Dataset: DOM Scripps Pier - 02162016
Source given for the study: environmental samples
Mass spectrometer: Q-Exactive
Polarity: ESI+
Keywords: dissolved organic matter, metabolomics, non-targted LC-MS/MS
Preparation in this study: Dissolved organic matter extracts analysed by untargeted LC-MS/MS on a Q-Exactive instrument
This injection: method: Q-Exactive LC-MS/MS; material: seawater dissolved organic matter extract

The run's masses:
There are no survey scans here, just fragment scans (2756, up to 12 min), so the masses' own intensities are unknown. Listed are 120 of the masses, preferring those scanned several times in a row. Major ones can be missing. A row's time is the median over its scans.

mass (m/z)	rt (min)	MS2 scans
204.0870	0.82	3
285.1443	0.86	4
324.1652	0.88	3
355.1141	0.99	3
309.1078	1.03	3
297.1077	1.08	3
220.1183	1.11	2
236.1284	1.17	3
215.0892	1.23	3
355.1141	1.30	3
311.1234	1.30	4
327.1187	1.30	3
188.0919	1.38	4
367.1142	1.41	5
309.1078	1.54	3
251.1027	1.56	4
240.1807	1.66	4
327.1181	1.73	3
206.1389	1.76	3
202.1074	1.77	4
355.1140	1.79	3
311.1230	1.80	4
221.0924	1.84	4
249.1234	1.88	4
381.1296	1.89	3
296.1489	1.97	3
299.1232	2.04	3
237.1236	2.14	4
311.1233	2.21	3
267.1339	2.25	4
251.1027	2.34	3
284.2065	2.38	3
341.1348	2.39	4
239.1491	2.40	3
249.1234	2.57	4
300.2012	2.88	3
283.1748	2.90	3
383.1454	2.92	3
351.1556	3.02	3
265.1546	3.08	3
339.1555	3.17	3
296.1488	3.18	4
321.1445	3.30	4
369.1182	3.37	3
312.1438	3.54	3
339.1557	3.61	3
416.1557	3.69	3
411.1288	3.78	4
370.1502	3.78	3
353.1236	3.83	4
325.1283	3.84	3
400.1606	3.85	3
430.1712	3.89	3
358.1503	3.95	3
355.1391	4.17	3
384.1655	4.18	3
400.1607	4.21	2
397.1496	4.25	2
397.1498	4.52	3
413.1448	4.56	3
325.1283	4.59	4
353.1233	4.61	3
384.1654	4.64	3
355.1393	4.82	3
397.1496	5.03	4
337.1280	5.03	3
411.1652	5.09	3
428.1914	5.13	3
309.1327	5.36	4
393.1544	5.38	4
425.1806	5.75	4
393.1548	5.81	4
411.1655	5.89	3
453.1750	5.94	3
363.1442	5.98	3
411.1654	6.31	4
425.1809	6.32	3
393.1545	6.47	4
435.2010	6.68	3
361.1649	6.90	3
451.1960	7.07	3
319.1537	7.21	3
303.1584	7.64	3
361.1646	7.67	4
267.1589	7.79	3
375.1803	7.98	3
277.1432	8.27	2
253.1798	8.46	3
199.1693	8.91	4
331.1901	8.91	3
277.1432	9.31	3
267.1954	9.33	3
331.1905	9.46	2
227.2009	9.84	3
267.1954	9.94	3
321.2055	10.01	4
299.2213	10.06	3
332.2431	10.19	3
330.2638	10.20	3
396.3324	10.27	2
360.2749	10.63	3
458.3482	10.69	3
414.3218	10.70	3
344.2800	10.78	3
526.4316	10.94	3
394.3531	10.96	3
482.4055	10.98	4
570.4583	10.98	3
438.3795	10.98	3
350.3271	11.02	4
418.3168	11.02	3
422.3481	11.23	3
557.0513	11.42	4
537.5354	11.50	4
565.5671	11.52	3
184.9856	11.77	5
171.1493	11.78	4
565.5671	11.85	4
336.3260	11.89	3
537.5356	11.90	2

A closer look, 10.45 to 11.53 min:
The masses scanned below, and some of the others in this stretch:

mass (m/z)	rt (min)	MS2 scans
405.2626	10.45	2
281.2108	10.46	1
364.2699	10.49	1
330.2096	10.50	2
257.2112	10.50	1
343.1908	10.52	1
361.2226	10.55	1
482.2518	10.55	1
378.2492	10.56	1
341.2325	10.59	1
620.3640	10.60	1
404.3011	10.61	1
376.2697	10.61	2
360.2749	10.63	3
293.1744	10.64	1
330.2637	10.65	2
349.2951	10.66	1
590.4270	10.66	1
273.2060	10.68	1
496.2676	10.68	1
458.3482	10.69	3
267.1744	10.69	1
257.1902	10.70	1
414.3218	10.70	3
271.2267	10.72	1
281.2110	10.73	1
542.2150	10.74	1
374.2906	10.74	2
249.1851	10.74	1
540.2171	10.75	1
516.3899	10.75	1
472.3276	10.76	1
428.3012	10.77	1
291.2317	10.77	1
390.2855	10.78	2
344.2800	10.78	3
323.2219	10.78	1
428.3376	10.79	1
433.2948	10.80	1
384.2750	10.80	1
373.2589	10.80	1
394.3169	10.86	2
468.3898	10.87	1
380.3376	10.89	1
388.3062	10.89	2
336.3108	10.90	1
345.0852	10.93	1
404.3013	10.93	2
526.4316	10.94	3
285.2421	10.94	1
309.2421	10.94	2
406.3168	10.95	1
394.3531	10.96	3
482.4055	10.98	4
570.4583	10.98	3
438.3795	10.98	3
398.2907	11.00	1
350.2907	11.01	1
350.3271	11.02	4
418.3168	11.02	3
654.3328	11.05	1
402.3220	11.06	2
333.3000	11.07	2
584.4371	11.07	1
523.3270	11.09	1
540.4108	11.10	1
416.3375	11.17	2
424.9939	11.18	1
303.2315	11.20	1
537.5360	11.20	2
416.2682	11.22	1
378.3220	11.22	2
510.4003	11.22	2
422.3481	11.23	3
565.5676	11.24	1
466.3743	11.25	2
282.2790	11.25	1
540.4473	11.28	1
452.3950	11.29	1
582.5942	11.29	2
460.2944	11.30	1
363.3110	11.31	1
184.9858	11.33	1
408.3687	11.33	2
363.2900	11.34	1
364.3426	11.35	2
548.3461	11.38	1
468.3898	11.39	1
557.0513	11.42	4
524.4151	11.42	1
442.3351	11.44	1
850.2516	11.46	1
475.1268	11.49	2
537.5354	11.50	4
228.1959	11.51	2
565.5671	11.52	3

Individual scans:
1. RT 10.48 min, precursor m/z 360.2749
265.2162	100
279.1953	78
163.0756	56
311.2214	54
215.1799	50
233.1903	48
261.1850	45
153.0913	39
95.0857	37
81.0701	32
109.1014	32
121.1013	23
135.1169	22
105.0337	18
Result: Likely formula C19H34O5 ([M+NH4]+, ion C19H38NO5+). Estimated probability 0.99.
Peak assignments:
- 81.0701 C6H9+
- 95.0857 C7H11+
- 105.0337 C7H5O+
- 109.1014 C8H13+
- 121.1013 C9H13+
- 135.1169 C10H15+
- 153.0913 C9H13O2+
- 163.0756 C10H11O2+
- 215.1799 C16H23+
- 233.1903 C16H25O+
- 261.1850 C17H25O2+
- 265.2162 C17H29O2+
- 279.1953 C17H27O3+
- 311.2214 C18H31O4+

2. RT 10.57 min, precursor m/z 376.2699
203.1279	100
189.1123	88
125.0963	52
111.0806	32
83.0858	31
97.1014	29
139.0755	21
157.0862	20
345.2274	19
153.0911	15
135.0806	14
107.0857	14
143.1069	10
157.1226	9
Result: Composition C19H38NO6+; not identified further. Estimated probability 1.00.
Peak assignments:
- 83.0858 C6H11+
- 97.1014 C7H13+
- 107.0857 C8H11+
- 111.0806 C7H11O+
- 125.0963 C8H13O+
- 135.0806 C9H11O+
- 139.0755 C8H11O2+
- 143.1069 C8H15O2+
- 153.0911 C9H13O2+
- 157.0862 C8H13O3+
- 157.1226 C9H17O2+
- 189.1123 C9H17O4+ (loss of C10H21NO2)
- 203.1279 C10H19O4+ (loss of C9H19NO2)
- 345.2274 C18H33O6+ (loss of CH5N)

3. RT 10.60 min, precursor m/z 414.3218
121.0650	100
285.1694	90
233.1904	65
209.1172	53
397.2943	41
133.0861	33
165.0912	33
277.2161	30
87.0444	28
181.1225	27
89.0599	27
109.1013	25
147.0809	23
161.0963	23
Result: Composition C23H44NO5+; not identified further. Estimated probability 1.00. Likely class: Benzene and substituted derivatives.
Peak assignments:
- 87.0444 C4H7O2+
- 109.1013 C8H13+
- 121.0650 C8H9O+
- 147.0809 C10H11O+
- 161.0963 C11H13O+
- 165.0912 C10H13O2+
- 181.1225 C11H17O2+
- 209.1172 C12H17O3+
- 285.1694 C15H25O5+ (loss of C8H19N)
- 397.2943 C23H41O5+ (loss of NH3)

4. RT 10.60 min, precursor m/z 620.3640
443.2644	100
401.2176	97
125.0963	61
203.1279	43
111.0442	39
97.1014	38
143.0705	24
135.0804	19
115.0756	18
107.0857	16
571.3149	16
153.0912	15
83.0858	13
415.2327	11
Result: Likely formula C30H50O12 ([M+NH4]+, ion C30H54NO12+). Estimated probability 1.00.
Peak assignments:
- 83.0858 C6H11+
- 97.1014 C7H13+
- 107.0857 C8H11+
- 111.0442 C6H7O2+
- 115.0756 C6H11O2+
- 125.0963 C8H13O+
- 135.0804 C9H11O+
- 143.0705 C7H11O3+
- 153.0912 C9H13O2+
- 203.1279 C10H19O4+
- 401.2176 C20H33O8+
- 415.2327 C21H35O8+
- 443.2644 C23H39O8+ (loss of C7H15NO4)

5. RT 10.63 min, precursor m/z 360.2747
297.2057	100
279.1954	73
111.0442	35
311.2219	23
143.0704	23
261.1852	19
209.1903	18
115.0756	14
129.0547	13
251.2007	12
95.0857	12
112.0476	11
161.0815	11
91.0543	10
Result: Likely formula C19H34O5 ([M+NH4]+, ion C19H38NO5+). Estimated probability 0.94.
Peak assignments:
- 91.0543 C7H7+
- 95.0857 C7H11+
- 111.0442 C6H7O2+
- 115.0756 C6H11O2+
- 129.0547 C6H9O3+
- 143.0704 C7H11O3+
- 161.0815 C7H13O4+ (loss of C12H25NO)
- 209.1903 C14H25O+ (loss of C5H13NO4)
- 251.2007 C16H27O2+
- 261.1852 C17H25O2+
- 279.1954 C17H27O3+
- 297.2057 C17H29O4+
- 311.2219 C18H31O4+

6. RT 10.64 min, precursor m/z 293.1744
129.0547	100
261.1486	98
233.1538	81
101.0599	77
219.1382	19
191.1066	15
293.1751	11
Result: Likely formula C17H24O4 ([M+H]+, ion C17H25O4+). Estimated probability 1.00.
Peak assignments:
- 101.0599 C5H9O2+ (loss of C12H16O2)
- 129.0547 C6H9O3+ (loss of C11H16O)
- 191.1066 C12H15O2+ (loss of C5H10O2)
- 219.1382 C14H19O2+ (loss of C3H6O2)
- 233.1538 C15H21O2+ (loss of C2H4O2)
- 261.1486 C16H21O3+ (loss of CH4O)
- 293.1751 precursor
Chance of each structure for C17H24O4 [M+H]+:
- COC(=O)CCCC(=O)c1cc(C(C)C)c(OC)cc1C: 0.11
- methyl 5-(4-ethoxy-2,3,6-trimethylphenyl)-5-oxopentanoate, CCOc1cc(C)c(C(=O)CCCC(=O)OC)c(C)c1C: 0.06
- other: 0.83

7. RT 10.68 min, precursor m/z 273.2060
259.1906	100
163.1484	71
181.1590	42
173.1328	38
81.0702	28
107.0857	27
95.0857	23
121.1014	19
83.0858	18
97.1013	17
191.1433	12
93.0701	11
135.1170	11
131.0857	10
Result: Likely formula C15H28O4 ([M+H]+, ion C15H29O4+). Estimated probability 0.99. Likely class: Fatty Acyls.
Peak assignments:
- 81.0702 C6H9+ (loss of C9H20O4)
- 83.0858 C6H11+ (loss of C9H18O4)
- 93.0701 C7H9+
- 95.0857 C7H11+ (loss of C8H18O4)
- 97.1013 C7H13+ (loss of C8H16O4)
- 107.0857 C8H11+
- 121.1014 C9H13+
- 131.0857 C10H11+
- 135.1170 C10H15+
- 163.1484 C12H19+
- 173.1328 C13H17+
- 181.1590 C12H21O+ (loss of C3H8O3)
- 191.1433 C13H19O+
- 259.1906 C14H27O4+ (loss of CH2)
Chance of each structure for C15H28O4 [M+H]+:
- Dimethyl brassylate, COC(=O)CCCCCCCCCCCC(=O)OC: 0.15
- other: 0.85

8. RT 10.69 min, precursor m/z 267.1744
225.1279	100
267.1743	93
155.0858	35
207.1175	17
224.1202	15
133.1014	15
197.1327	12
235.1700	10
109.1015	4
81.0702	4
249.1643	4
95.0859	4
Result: Composition C19H23O+; not identified further. Estimated probability 1.00.
Peak assignments:
- 81.0702 C6H9+ (loss of C13H14O)
- 95.0859 C7H11+ (loss of C12H12O)
- 109.1015 C8H13+ (loss of C11H10O)
- 133.1014 C10H13+ (loss of C9H10O)
- 155.0858 C12H11+ (loss of C7H12O)
- 197.1327 C15H17+ (loss of C4H6O)
- 207.1175 C16H15+ (loss of C3H8O)
- 224.1202 C16H16O+•
- 225.1279 C16H17O+ (loss of C3H6)
- 249.1643 C19H21+ (loss of H2O)
- 267.1743 precursor

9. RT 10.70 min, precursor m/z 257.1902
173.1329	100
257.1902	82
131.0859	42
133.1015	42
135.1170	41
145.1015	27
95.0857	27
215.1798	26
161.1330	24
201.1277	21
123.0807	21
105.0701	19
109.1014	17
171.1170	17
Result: Composition C18H25O+; not identified further. Estimated probability 1.00.
Peak assignments:
- 95.0857 C7H11+ (loss of C11H14O)
- 105.0701 C8H9+ (loss of C10H16O)
- 109.1014 C8H13+ (loss of C10H12O)
- 123.0807 C8H11O+ (loss of C10H14)
- 131.0859 C10H11+ (loss of C8H14O)
- 133.1015 C10H13+ (loss of C8H12O)
- 135.1170 C10H15+ (loss of C8H10O)
- 145.1015 C11H13+ (loss of C7H12O)
- 161.1330 C12H17+ (loss of C6H8O)
- 171.1170 C13H15+ (loss of C5H10O)
- 173.1329 C13H17+ (loss of C5H8O)
- 201.1277 C14H17O+ (loss of C4H8)
- 215.1798 C16H23+ (loss of C2H2O)
- 257.1902 precursor

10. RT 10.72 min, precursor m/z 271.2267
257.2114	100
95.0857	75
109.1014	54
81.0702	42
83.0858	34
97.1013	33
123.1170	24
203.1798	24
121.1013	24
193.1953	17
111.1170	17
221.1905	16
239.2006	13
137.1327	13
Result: Composition C16H31O3+; not identified further. Estimated probability 1.00. Likely class: Fatty Acyls.
Peak assignments:
- 81.0702 C6H9+ (loss of C10H22O3)
- 83.0858 C6H11+ (loss of C10H20O3)
- 95.0857 C7H11+ (loss of C9H20O3)
- 97.1013 C7H13+ (loss of C9H18O3)
- 109.1014 C8H13+ (loss of C8H18O3)
- 111.1170 C8H15+ (loss of C8H16O3)
- 121.1013 C9H13+
- 123.1170 C9H15+ (loss of C7H16O3)
- 137.1327 C10H17+ (loss of C6H14O3)
- 193.1953 C14H25+ (loss of C2H6O3)
- 203.1798 C15H23+
- 221.1905 C15H25O+
- 239.2006 C15H27O2+ (loss of CH4O)
- 257.2114 C15H29O3+ (loss of CH2)

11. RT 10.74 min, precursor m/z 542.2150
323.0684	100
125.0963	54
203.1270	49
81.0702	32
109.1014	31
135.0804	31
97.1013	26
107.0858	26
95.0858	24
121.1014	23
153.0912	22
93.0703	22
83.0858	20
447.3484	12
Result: Low-mass fragments fit 125.0963 C8H13O+, 121.1014 C9H13+, 109.1014 C8H13+, 107.0858 C8H11+, 97.1013 C7H13+, 95.0858 C7H11+, 93.0703 C7H9+, 83.0858 C6H11+, 81.0702 C6H9+. Formula: undetermined. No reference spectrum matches.

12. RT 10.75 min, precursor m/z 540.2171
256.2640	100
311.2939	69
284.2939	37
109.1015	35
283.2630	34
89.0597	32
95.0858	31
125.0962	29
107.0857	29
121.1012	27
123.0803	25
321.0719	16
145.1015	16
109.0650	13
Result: Low-mass fragments fit 145.1015 C11H13+, 125.0962 C8H13O+, 121.1012 C9H13+, 109.1015 C8H13+, 109.0650 C7H9O+, 107.0857 C8H11+, 95.0858 C7H11+, 89.0597 C4H9O2+. Possible markers: 89.0597 (polyethylene glycol unit). Formula: undetermined. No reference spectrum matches.

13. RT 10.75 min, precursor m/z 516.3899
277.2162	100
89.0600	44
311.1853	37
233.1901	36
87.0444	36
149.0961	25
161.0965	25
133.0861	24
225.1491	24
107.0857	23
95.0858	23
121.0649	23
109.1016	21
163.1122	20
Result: Best ion formula, uncertain: C28H54NO7+. Estimated probability 0.88.
Peak assignments:
- 87.0444 C4H7O2+
- 95.0858 C7H11+
- 107.0857 C8H11+
- 109.1016 C8H13+
- 121.0649 C8H9O+
- 149.0961 C10H13O+
- 161.0965 C11H13O+
- 163.1122 C11H15O+
- 225.1491 C13H21O3+
- 233.1901 C16H25O+
- 277.2162 C18H29O2+

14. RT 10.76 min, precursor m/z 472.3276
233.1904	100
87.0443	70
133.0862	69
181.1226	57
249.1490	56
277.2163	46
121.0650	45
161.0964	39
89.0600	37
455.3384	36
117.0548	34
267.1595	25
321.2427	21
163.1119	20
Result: Likely formula C25H42O7 ([M+NH4]+, ion C25H46NO7+). Estimated probability 0.91.
Peak assignments:
- 87.0443 C4H7O2+
- 117.0548 C5H9O3+
- 121.0650 C8H9O+
- 161.0964 C11H13O+
- 163.1119 C11H15O+
- 181.1226 C11H17O2+
- 233.1904 C16H25O+
- 249.1490 C15H21O3+
- 267.1595 C15H23O4+
- 277.2163 C18H29O2+ (loss of C7H17NO5)
- 321.2427 C20H33O3+ (loss of C5H13NO4)

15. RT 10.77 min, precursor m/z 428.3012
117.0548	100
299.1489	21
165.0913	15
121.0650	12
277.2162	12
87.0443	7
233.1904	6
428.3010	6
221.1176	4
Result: Likely formula C23H38O6 ([M+NH4]+, ion C23H42NO6+). Estimated probability 0.99. Likely class: Benzene and substituted derivatives.
Peak assignments:
- 87.0443 C4H7O2+
- 117.0548 C5H9O3+
- 121.0650 C8H9O+
- 165.0913 C10H13O2+
- 221.1176 C13H17O3+
- 233.1904 C16H25O+ (loss of C7H17NO5)
- 277.2162 C18H29O2+ (loss of C5H13NO4)
- 299.1489 C15H23O6+ (loss of C8H19N)
- 428.3010 precursor
Chance of each structure for C23H38O6 [M+NH4]+:
- COC(=O)COCCOCCOCCOc1ccc(C(C)(C)CC(C)(C)C)cc1 (in silico): 0.20
- CCCCCCCCc1ccc(OCCOCCOCCOCC(=O)OC)cc1: 0.04
- other: 0.76

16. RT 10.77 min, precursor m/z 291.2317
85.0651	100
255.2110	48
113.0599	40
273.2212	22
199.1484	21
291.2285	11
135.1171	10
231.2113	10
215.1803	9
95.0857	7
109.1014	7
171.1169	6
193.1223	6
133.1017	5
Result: Likely formula C19H30O2 ([M+H]+, ion C19H31O2+). Estimated probability 0.76.
Peak assignments:
- 85.0651 C5H9O+
- 95.0857 C7H11+ (loss of C12H20O2)
- 109.1014 C8H13+ (loss of C11H18O2)
- 113.0599 C6H9O2+ (loss of C13H22)
- 133.1017 C10H13+ (loss of C9H18O2)
- 135.1171 C10H15+ (loss of C9H16O2)
- 193.1223 C12H17O2+ (loss of C7H14)
- 215.1803 C16H23+ (loss of C3H8O2)
- 231.2113 C17H27+ (loss of C2H4O2)
- 255.2110 C19H27+ (loss of 2 H2O)
- 273.2212 C19H29O+ (loss of H2O)

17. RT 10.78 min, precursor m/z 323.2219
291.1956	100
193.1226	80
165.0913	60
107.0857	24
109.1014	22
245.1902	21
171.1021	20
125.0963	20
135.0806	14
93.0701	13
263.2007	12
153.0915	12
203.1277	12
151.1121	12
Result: Composition C19H31O4+; not identified further. Estimated probability 1.00.
Peak assignments:
- 93.0701 C7H9+
- 107.0857 C8H11+
- 109.1014 C8H13+
- 125.0963 C8H13O+ (loss of C11H18O3)
- 135.0806 C9H11O+ (loss of C10H20O3)
- 151.1121 C10H15O+ (loss of C9H16O3)
- 153.0915 C9H13O2+ (loss of C10H18O2)
- 165.0913 C10H13O2+ (loss of C9H18O2)
- 171.1021 C9H15O3+ (loss of C10H16O)
- 193.1226 C12H17O2+ (loss of C7H14O2)
- 203.1277 C10H19O4+ (loss of C9H12)
- 245.1902 C17H25O+ (loss of C2H6O3)
- 263.2007 C17H27O2+ (loss of C2H4O2)
- 291.1956 C18H27O3+ (loss of CH4O)

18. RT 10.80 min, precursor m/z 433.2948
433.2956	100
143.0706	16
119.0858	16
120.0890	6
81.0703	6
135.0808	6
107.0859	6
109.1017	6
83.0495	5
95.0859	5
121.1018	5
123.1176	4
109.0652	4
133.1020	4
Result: Composition C26H41O5+; not identified further. Estimated probability 1.00.
Peak assignments:
- 81.0703 C6H9+
- 83.0495 C5H7O+
- 95.0859 C7H11+
- 107.0859 C8H11+
- 109.0652 C7H9O+
- 109.1017 C8H13+
- 119.0858 C9H11+
- 121.1018 C9H13+
- 123.1176 C9H15+
- 133.1020 C10H13+
- 135.0808 C9H11O+
- 143.0706 C7H11O3+
- 433.2956 precursor

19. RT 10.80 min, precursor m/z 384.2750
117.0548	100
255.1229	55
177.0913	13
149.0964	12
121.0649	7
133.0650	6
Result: Composition C21H38NO5+; not identified further. Estimated probability 1.00. Likely class: Benzene and substituted derivatives.
Peak assignments:
- 117.0548 C5H9O3+
- 121.0649 C8H9O+
- 133.0650 C9H9O+
- 149.0964 C10H13O+
- 177.0913 C11H13O2+
- 255.1229 C13H19O5+ (loss of C8H19N)

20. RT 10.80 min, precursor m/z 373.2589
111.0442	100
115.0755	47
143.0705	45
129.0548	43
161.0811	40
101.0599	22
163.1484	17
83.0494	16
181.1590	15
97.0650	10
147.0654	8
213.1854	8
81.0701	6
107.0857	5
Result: Likely formula C20H36O6 ([M+H]+, ion C20H37O6+). Estimated probability 1.00. Likely class: Fatty Acyls.
Peak assignments:
- 81.0701 C6H9+
- 83.0494 C5H7O+
- 97.0650 C6H9O+
- 101.0599 C5H9O2+
- 107.0857 C8H11+
- 111.0442 C6H7O2+
- 115.0755 C6H11O2+
- 129.0548 C6H9O3+
- 143.0705 C7H11O3+
- 147.0654 C6H11O4+
- 161.0811 C7H13O4+
- 163.1484 C12H19+
- 181.1590 C12H21O+ (loss of C8H16O5)
- 213.1854 C13H25O2+ (loss of C7H12O4)

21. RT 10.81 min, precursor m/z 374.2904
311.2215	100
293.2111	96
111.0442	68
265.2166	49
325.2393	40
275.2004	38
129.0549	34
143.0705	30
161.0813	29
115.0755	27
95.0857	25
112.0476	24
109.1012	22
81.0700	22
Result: Likely formula C20H36O5 ([M+NH4]+, ion C20H40NO5+). Estimated probability 0.91.
Peak assignments:
- 81.0700 C6H9+
- 95.0857 C7H11+
- 109.1012 C8H13+
- 111.0442 C6H7O2+
- 115.0755 C6H11O2+
- 129.0549 C6H9O3+
- 143.0705 C7H11O3+
- 161.0813 C7H13O4+
- 265.2166 C17H29O2+
- 275.2004 C18H27O2+
- 293.2111 C18H29O3+
- 311.2215 C18H31O4+
- 325.2393 C19H33O4+

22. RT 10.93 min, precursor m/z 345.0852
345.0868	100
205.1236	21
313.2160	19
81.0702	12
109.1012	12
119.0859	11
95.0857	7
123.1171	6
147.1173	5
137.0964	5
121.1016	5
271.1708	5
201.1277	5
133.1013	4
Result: Low-mass fragments fit 137.0964 C9H13O+, 133.1013 C10H13+, 123.1171 C9H15+, 121.1016 C9H13+, 119.0859 C9H11+, 109.1012 C8H13+, 95.0857 C7H11+, 81.0702 C6H9+. Formula: undetermined. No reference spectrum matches.

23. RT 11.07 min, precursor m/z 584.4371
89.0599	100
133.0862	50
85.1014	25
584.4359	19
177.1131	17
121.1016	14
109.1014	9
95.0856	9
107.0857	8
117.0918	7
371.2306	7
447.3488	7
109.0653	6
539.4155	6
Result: Likely formula C29H58O10 ([M+NH4]+, ion C29H62NO10+). Estimated probability 0.75.
Peak assignments:
- 85.1014 C6H13+
- 89.0599 C4H9O2+
- 95.0856 C7H11+
- 107.0857 C8H11+
- 109.0653 C7H9O+
- 109.1014 C8H13+
- 117.0918 C6H13O2+
- 121.1016 C9H13+
- 133.0862 C6H13O3+
- 177.1131 C8H17O4+
- 539.4155 C28H59O9+ (loss of CH3NO)
- 584.4359 precursor

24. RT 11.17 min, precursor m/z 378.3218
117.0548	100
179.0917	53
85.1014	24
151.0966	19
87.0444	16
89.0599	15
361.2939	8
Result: Tentatively methyl 2-[2-(2-tridecoxyethoxy)ethoxy]acetate, CCCCCCCCCCCCCOCCOCCOCC(=O)OC or a related isomer (C20H40O5, [M+NH4]+). Estimated probability 0.54.
Peak assignments:
- 85.1014 C6H13+
- 87.0444 C4H7O2+
- 117.0548 C5H9O3+
- 151.0966 C6H15O4+
- 179.0917 C7H15O5+ (loss of C13H29N)
- 361.2939 C20H41O5+ (loss of NH3)

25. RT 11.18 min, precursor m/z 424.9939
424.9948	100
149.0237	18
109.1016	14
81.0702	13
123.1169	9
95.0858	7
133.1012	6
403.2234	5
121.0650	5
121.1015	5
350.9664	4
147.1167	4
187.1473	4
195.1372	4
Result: Low-mass fragments fit 147.1167 C11H15+, 133.1012 C10H13+, 123.1169 C9H15+, 121.1015 C9H13+, 121.0650 C8H9O+, 109.1016 C8H13+, 95.0858 C7H11+, 81.0702 C6H9+. Formula: undetermined. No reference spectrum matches.

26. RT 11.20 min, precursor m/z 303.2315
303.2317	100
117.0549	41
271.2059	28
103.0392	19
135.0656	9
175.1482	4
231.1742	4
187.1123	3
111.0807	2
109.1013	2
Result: Best ion formula, uncertain: C20H31O2+.

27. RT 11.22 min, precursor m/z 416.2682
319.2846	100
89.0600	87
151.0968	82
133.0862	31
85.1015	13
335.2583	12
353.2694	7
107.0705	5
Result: Tentatively 2-[2-(2-dodecoxyethoxy)ethoxy]ethyl hydrogen sulfate, CCCCCCCCCCCCOCCOCCOCCOS(=O)(=O)O or a related isomer (C18H38O7S, [M+NH4]+). Estimated probability 0.70. Likely class: Organic sulfuric acids and derivatives.
Peak assignments:
- 85.1015 C6H13+
- 89.0600 C4H9O2+
- 107.0705 C4H11O3+
- 133.0862 C6H13O3+
- 151.0968 C6H15O4+
- 319.2846 C18H39O4+ (loss of H3NO3S)

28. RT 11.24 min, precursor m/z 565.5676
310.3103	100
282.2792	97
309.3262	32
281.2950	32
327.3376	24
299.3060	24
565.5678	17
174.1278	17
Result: Likely N-[2-(hexadecanoylamino)ethyl]octadecanamide, CCCCCCCCCCCCCCCCCC(=O)NCCNC(=O)CCCCCCCCCCCCCCC or a close isomer (C36H72N2O2, [M+H]+). Estimated probability 0.73. Likely class: Fatty Acyls.
Peak assignments:
- 174.1278 C12H16N+
- 281.2950 C18H37N2+
- 282.2792 C18H36NO+
- 299.3060 C18H39N2O+
- 309.3262 C20H41N2+
- 310.3103 C20H40NO+
- 327.3376 C20H43N2O+
- 565.5678 precursor

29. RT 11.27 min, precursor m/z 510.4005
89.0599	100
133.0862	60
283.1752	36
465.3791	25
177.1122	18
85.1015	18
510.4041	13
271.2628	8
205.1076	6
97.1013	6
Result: Likely formula C26H52O8 ([M+NH4]+, ion C26H56NO8+). Estimated probability 0.74.
Peak assignments:
- 85.1015 C6H13+
- 89.0599 C4H9O2+
- 97.1013 C7H13+
- 133.0862 C6H13O3+
- 177.1122 C8H17O4+
- 205.1076 C9H17O5+
- 271.2628 C17H35O2+
- 283.1752 C12H27O7+
- 465.3791 C25H53O7+ (loss of CH3NO)
- 510.4041 precursor

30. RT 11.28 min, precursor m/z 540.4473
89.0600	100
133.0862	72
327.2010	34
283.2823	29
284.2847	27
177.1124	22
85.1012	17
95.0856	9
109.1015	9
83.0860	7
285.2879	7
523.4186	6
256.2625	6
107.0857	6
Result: Likely formula C28H58O8 ([M+NH4]+, ion C28H62NO8+). Estimated probability 0.92. Likely class: Organooxygen compounds. This scan alone may not settle the call.
Peak assignments:
- 83.0860 C6H11+
- 85.1012 C6H13+
- 95.0856 C7H11+
- 107.0857 C8H11+
- 109.1015 C8H13+
- 327.2010 C14H31O8+
Chance of each structure for C28H58O8 [M+NH4]+:
- CCCCCCCCCCCCCCOCCOCCOCCOCCOCCOCCOCCO: 0.47
- other: 0.53

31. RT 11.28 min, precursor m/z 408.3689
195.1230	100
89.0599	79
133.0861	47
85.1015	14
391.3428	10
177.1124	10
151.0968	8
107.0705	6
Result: Tentatively 2-[2-[2-(2-tetradecoxyethoxy)ethoxy]ethoxy]ethanol, CCCCCCCCCCCCCCOCCOCCOCCOCCO or a related isomer (C22H46O5, [M+NH4]+). Estimated probability 0.63. Likely class: Organooxygen compounds.
Peak assignments:
- 85.1015 C6H13+
- 107.0705 C4H11O3+
- 151.0968 C6H15O4+
- 195.1230 C8H19O5+
- 391.3428 C22H47O5+ (loss of NH3)

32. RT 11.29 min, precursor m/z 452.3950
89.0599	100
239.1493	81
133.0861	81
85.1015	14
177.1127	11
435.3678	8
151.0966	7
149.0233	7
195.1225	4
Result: Likely CCCCCCCCCCCCCCOCCOCCOCCOCCOCCO or a close isomer (C24H50O6, [M+NH4]+). Estimated probability 0.74. Likely class: Organooxygen compounds.
Peak assignments:
- 85.1015 C6H13+
- 151.0966 C6H15O4+
- 195.1225 C8H19O5+
- 239.1493 C10H23O6+
- 435.3678 C24H51O6+ (loss of NH3)

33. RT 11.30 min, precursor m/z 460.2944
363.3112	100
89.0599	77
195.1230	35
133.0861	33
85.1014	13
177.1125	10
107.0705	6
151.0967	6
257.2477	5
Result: Likely CCCCCCCCCCCCOCCOCCOCCOCCOS(=O)(=O)O or a close isomer (C20H42O8S, [M+NH4]+). Estimated probability 0.75. Likely class: Organic sulfuric acids and derivatives.
Peak assignments:
- 85.1014 C6H13+
- 89.0599 C4H9O2+
- 107.0705 C4H11O3+
- 133.0861 C6H13O3+
- 151.0967 C6H15O4+
- 177.1125 C8H17O4+
- 195.1230 C8H19O5+
- 257.2477 C16H33O2+
- 363.3112 C20H43O5+ (loss of H3NO3S)

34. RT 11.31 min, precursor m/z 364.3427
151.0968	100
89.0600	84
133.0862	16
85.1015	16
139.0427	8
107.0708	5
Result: Tentatively 2-[2-(2-tetradecoxyethoxy)ethoxy]ethanol, CCCCCCCCCCCCCCOCCOCCOCCO or a related isomer (C20H42O4, [M+NH4]+). Estimated probability 0.61. Likely class: Organooxygen compounds.
Peak assignments:
- 85.1015 C6H13+
- 107.0708 C4H11O3+
- 151.0968 C6H15O4+

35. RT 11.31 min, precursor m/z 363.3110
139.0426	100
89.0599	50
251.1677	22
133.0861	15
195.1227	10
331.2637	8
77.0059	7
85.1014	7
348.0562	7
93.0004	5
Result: Composition C20H43O5+; not identified further.

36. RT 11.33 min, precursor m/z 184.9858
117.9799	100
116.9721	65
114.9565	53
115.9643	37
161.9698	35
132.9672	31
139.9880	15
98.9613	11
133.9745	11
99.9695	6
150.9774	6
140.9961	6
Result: Likely inorganic or metal-containing ion. Estimated probability 0.80.

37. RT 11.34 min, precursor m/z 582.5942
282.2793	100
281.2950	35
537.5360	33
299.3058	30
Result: Tentatively N-[2-(hexadecanoylamino)ethyl]octadecanamide, CCCCCCCCCCCCCCCCCC(=O)NCCNC(=O)CCCCCCCCCCCCCCC or a related isomer (C36H72N2O2, [M+NH4]+). Estimated probability 0.65.
Peak assignments:
- 281.2950 C18H37N2+
- 282.2793 C18H36NO+
- 299.3058 C18H39N2O+
- 537.5360 C34H69N2O2+ (loss of C2H7N)

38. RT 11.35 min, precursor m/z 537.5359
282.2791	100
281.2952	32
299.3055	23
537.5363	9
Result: Likely N-[2-(hexadecanoylamino)ethyl]hexadecanamide, CCCCCCCCCCCCCCCC(=O)NCCNC(=O)CCCCCCCCCCCCCCC or a close isomer (C34H68N2O2, [M+H]+). Estimated probability 0.73. Likely class: Fatty Acyls.
Peak assignments:
- 281.2952 C18H37N2+
- 282.2791 C18H36NO+
- 299.3055 C18H39N2O+
- 537.5363 precursor

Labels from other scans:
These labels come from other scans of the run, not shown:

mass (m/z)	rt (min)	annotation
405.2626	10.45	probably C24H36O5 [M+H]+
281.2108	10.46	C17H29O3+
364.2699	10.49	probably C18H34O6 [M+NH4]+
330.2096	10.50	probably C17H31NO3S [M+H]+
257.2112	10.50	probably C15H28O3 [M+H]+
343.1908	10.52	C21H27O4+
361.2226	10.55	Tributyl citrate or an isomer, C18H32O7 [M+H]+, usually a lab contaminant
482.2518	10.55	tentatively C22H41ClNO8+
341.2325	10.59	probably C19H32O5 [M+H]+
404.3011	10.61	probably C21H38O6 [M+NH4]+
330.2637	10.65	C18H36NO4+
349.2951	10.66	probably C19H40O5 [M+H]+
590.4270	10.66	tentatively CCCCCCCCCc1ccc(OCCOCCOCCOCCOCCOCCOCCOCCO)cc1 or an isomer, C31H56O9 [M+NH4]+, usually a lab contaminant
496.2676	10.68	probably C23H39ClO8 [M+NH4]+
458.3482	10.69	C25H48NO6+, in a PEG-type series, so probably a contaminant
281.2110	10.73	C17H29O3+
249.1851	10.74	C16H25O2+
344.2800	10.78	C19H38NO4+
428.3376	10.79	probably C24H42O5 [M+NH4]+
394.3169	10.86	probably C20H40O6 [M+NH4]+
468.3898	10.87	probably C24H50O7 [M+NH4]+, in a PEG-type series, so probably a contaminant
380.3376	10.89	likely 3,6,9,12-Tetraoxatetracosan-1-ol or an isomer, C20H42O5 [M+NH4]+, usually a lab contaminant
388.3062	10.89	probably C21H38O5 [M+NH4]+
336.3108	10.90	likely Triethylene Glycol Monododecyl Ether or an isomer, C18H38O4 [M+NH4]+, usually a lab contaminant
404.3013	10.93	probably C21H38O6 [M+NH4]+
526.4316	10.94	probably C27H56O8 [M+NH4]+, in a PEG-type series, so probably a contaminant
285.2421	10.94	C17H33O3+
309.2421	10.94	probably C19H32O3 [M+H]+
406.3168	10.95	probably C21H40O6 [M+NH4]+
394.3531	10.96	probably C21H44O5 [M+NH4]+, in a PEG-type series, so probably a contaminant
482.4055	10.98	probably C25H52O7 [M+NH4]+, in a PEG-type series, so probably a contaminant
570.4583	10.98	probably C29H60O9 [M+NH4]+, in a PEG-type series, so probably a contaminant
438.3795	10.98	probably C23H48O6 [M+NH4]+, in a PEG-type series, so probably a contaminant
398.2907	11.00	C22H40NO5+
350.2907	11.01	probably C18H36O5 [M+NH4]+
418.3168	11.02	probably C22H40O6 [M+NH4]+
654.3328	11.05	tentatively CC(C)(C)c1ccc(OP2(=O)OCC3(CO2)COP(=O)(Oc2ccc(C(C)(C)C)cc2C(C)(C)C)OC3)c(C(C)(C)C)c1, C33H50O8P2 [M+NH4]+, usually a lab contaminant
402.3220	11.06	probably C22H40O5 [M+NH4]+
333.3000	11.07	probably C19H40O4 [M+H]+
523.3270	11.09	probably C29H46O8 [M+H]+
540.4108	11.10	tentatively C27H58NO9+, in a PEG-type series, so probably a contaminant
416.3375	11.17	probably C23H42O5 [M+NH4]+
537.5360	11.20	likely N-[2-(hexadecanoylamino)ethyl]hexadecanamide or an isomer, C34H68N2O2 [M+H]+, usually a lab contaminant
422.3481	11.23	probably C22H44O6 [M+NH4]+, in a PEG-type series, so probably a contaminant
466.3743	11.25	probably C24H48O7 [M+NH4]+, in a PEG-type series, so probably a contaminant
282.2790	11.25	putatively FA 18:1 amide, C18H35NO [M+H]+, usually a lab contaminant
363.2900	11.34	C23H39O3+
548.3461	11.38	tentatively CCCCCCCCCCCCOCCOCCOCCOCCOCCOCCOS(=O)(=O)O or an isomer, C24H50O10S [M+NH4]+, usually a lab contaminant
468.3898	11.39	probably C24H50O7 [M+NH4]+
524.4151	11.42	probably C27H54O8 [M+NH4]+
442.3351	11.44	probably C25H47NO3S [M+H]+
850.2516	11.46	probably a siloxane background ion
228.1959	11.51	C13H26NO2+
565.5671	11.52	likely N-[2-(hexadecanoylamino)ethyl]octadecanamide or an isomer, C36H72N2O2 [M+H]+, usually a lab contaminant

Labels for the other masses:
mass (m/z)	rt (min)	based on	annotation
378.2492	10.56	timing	probably [M+NH4]+ of the molecule that gives 361.2226 (Tributyl citrate or an isomer), usually a lab contaminant
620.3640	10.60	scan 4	probably C30H50O12 [M+NH4]+
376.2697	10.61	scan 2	C19H38NO6+
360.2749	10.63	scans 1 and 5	probably C19H34O5 [M+NH4]+
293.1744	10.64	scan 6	probably C17H24O4 [M+H]+
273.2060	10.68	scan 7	probably C15H28O4 [M+H]+
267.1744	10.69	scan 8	C19H23O+
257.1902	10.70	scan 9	C18H25O+
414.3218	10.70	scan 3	C23H44NO5+, in a PEG-type series, so probably a contaminant
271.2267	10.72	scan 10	C16H31O3+
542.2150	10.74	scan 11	no label
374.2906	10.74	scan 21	probably C20H36O5 [M+NH4]+
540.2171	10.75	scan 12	no label
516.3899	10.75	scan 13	tentatively C28H54NO7+
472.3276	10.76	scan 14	probably C25H42O7 [M+NH4]+
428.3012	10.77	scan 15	probably C23H38O6 [M+NH4]+
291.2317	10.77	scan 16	probably C19H30O2 [M+H]+
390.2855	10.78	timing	probably [M+NH4]+ of the molecule that gives 373.2589 (C20H36O6)
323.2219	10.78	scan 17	C19H31O4+
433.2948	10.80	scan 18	C26H41O5+
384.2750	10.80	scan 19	C21H38NO5+
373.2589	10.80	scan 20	probably C20H36O6 [M+H]+
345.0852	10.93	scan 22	no label
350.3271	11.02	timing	probably [M+NH4]+ of the molecule that gives 333.3000 (C19H40O4)
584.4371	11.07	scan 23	probably C29H58O10 [M+NH4]+, in a PEG-type series, so probably a contaminant
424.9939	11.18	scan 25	no label
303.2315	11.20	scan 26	tentatively C20H31O2+
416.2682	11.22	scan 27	tentatively 2-[2-(2-dodecoxyethoxy)ethoxy]ethyl hydrogen sulfate or an isomer, C18H38O7S [M+NH4]+, usually a lab contaminant
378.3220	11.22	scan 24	tentatively methyl 2-[2-(2-tridecoxyethoxy)ethoxy]acetate or an isomer, C20H40O5 [M+NH4]+, usually a lab contaminant
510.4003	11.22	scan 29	probably C26H52O8 [M+NH4]+, in a PEG-type series, so probably a contaminant
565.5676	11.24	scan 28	likely N-[2-(hexadecanoylamino)ethyl]octadecanamide or an isomer, C36H72N2O2 [M+H]+, usually a lab contaminant
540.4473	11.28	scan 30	probably C28H58O8 [M+NH4]+, in a PEG-type series, so probably a contaminant
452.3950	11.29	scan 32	likely CCCCCCCCCCCCCCOCCOCCOCCOCCOCCO or an isomer, C24H50O6 [M+NH4]+, usually a lab contaminant
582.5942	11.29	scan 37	tentatively N-[2-(hexadecanoylamino)ethyl]octadecanamide or an isomer, C36H72N2O2 [M+NH4]+, usually a lab contaminant
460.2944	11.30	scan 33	likely CCCCCCCCCCCCOCCOCCOCCOCCOS(=O)(=O)O or an isomer, C20H42O8S [M+NH4]+, usually a lab contaminant
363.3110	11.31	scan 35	probably C20H43O5+
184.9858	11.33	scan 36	probably an inorganic or metal-containing ion
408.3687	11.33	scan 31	tentatively 2-[2-[2-(2-tetradecoxyethoxy)ethoxy]ethoxy]ethanol or an isomer, C22H46O5 [M+NH4]+, usually a lab contaminant
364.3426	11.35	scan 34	tentatively 2-[2-(2-tetradecoxyethoxy)ethoxy]ethanol or an isomer, C20H42O4 [M+NH4]+, usually a lab contaminant
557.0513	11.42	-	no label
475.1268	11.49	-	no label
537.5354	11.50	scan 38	likely N-[2-(hexadecanoylamino)ethyl]hexadecanamide or an isomer, C34H68N2O2 [M+H]+, usually a lab contaminant

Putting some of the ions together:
- At 10.55 min, 2 masses probably come from one molecule, Tributyl citrate or an isomer (C18H32O7), usually a lab contaminant: 361.2226 [M+H]+ and 378.2492 [M+NH4]+.
- At 10.80 min, 2 masses probably come from one molecule, C20H36O6: 373.2589 [M+H]+ and 390.2855 [M+NH4]+.
- At 11.07 min, 2 masses probably come from one molecule, C19H40O4: 333.3000 [M+H]+ and 350.3271 [M+NH4]+.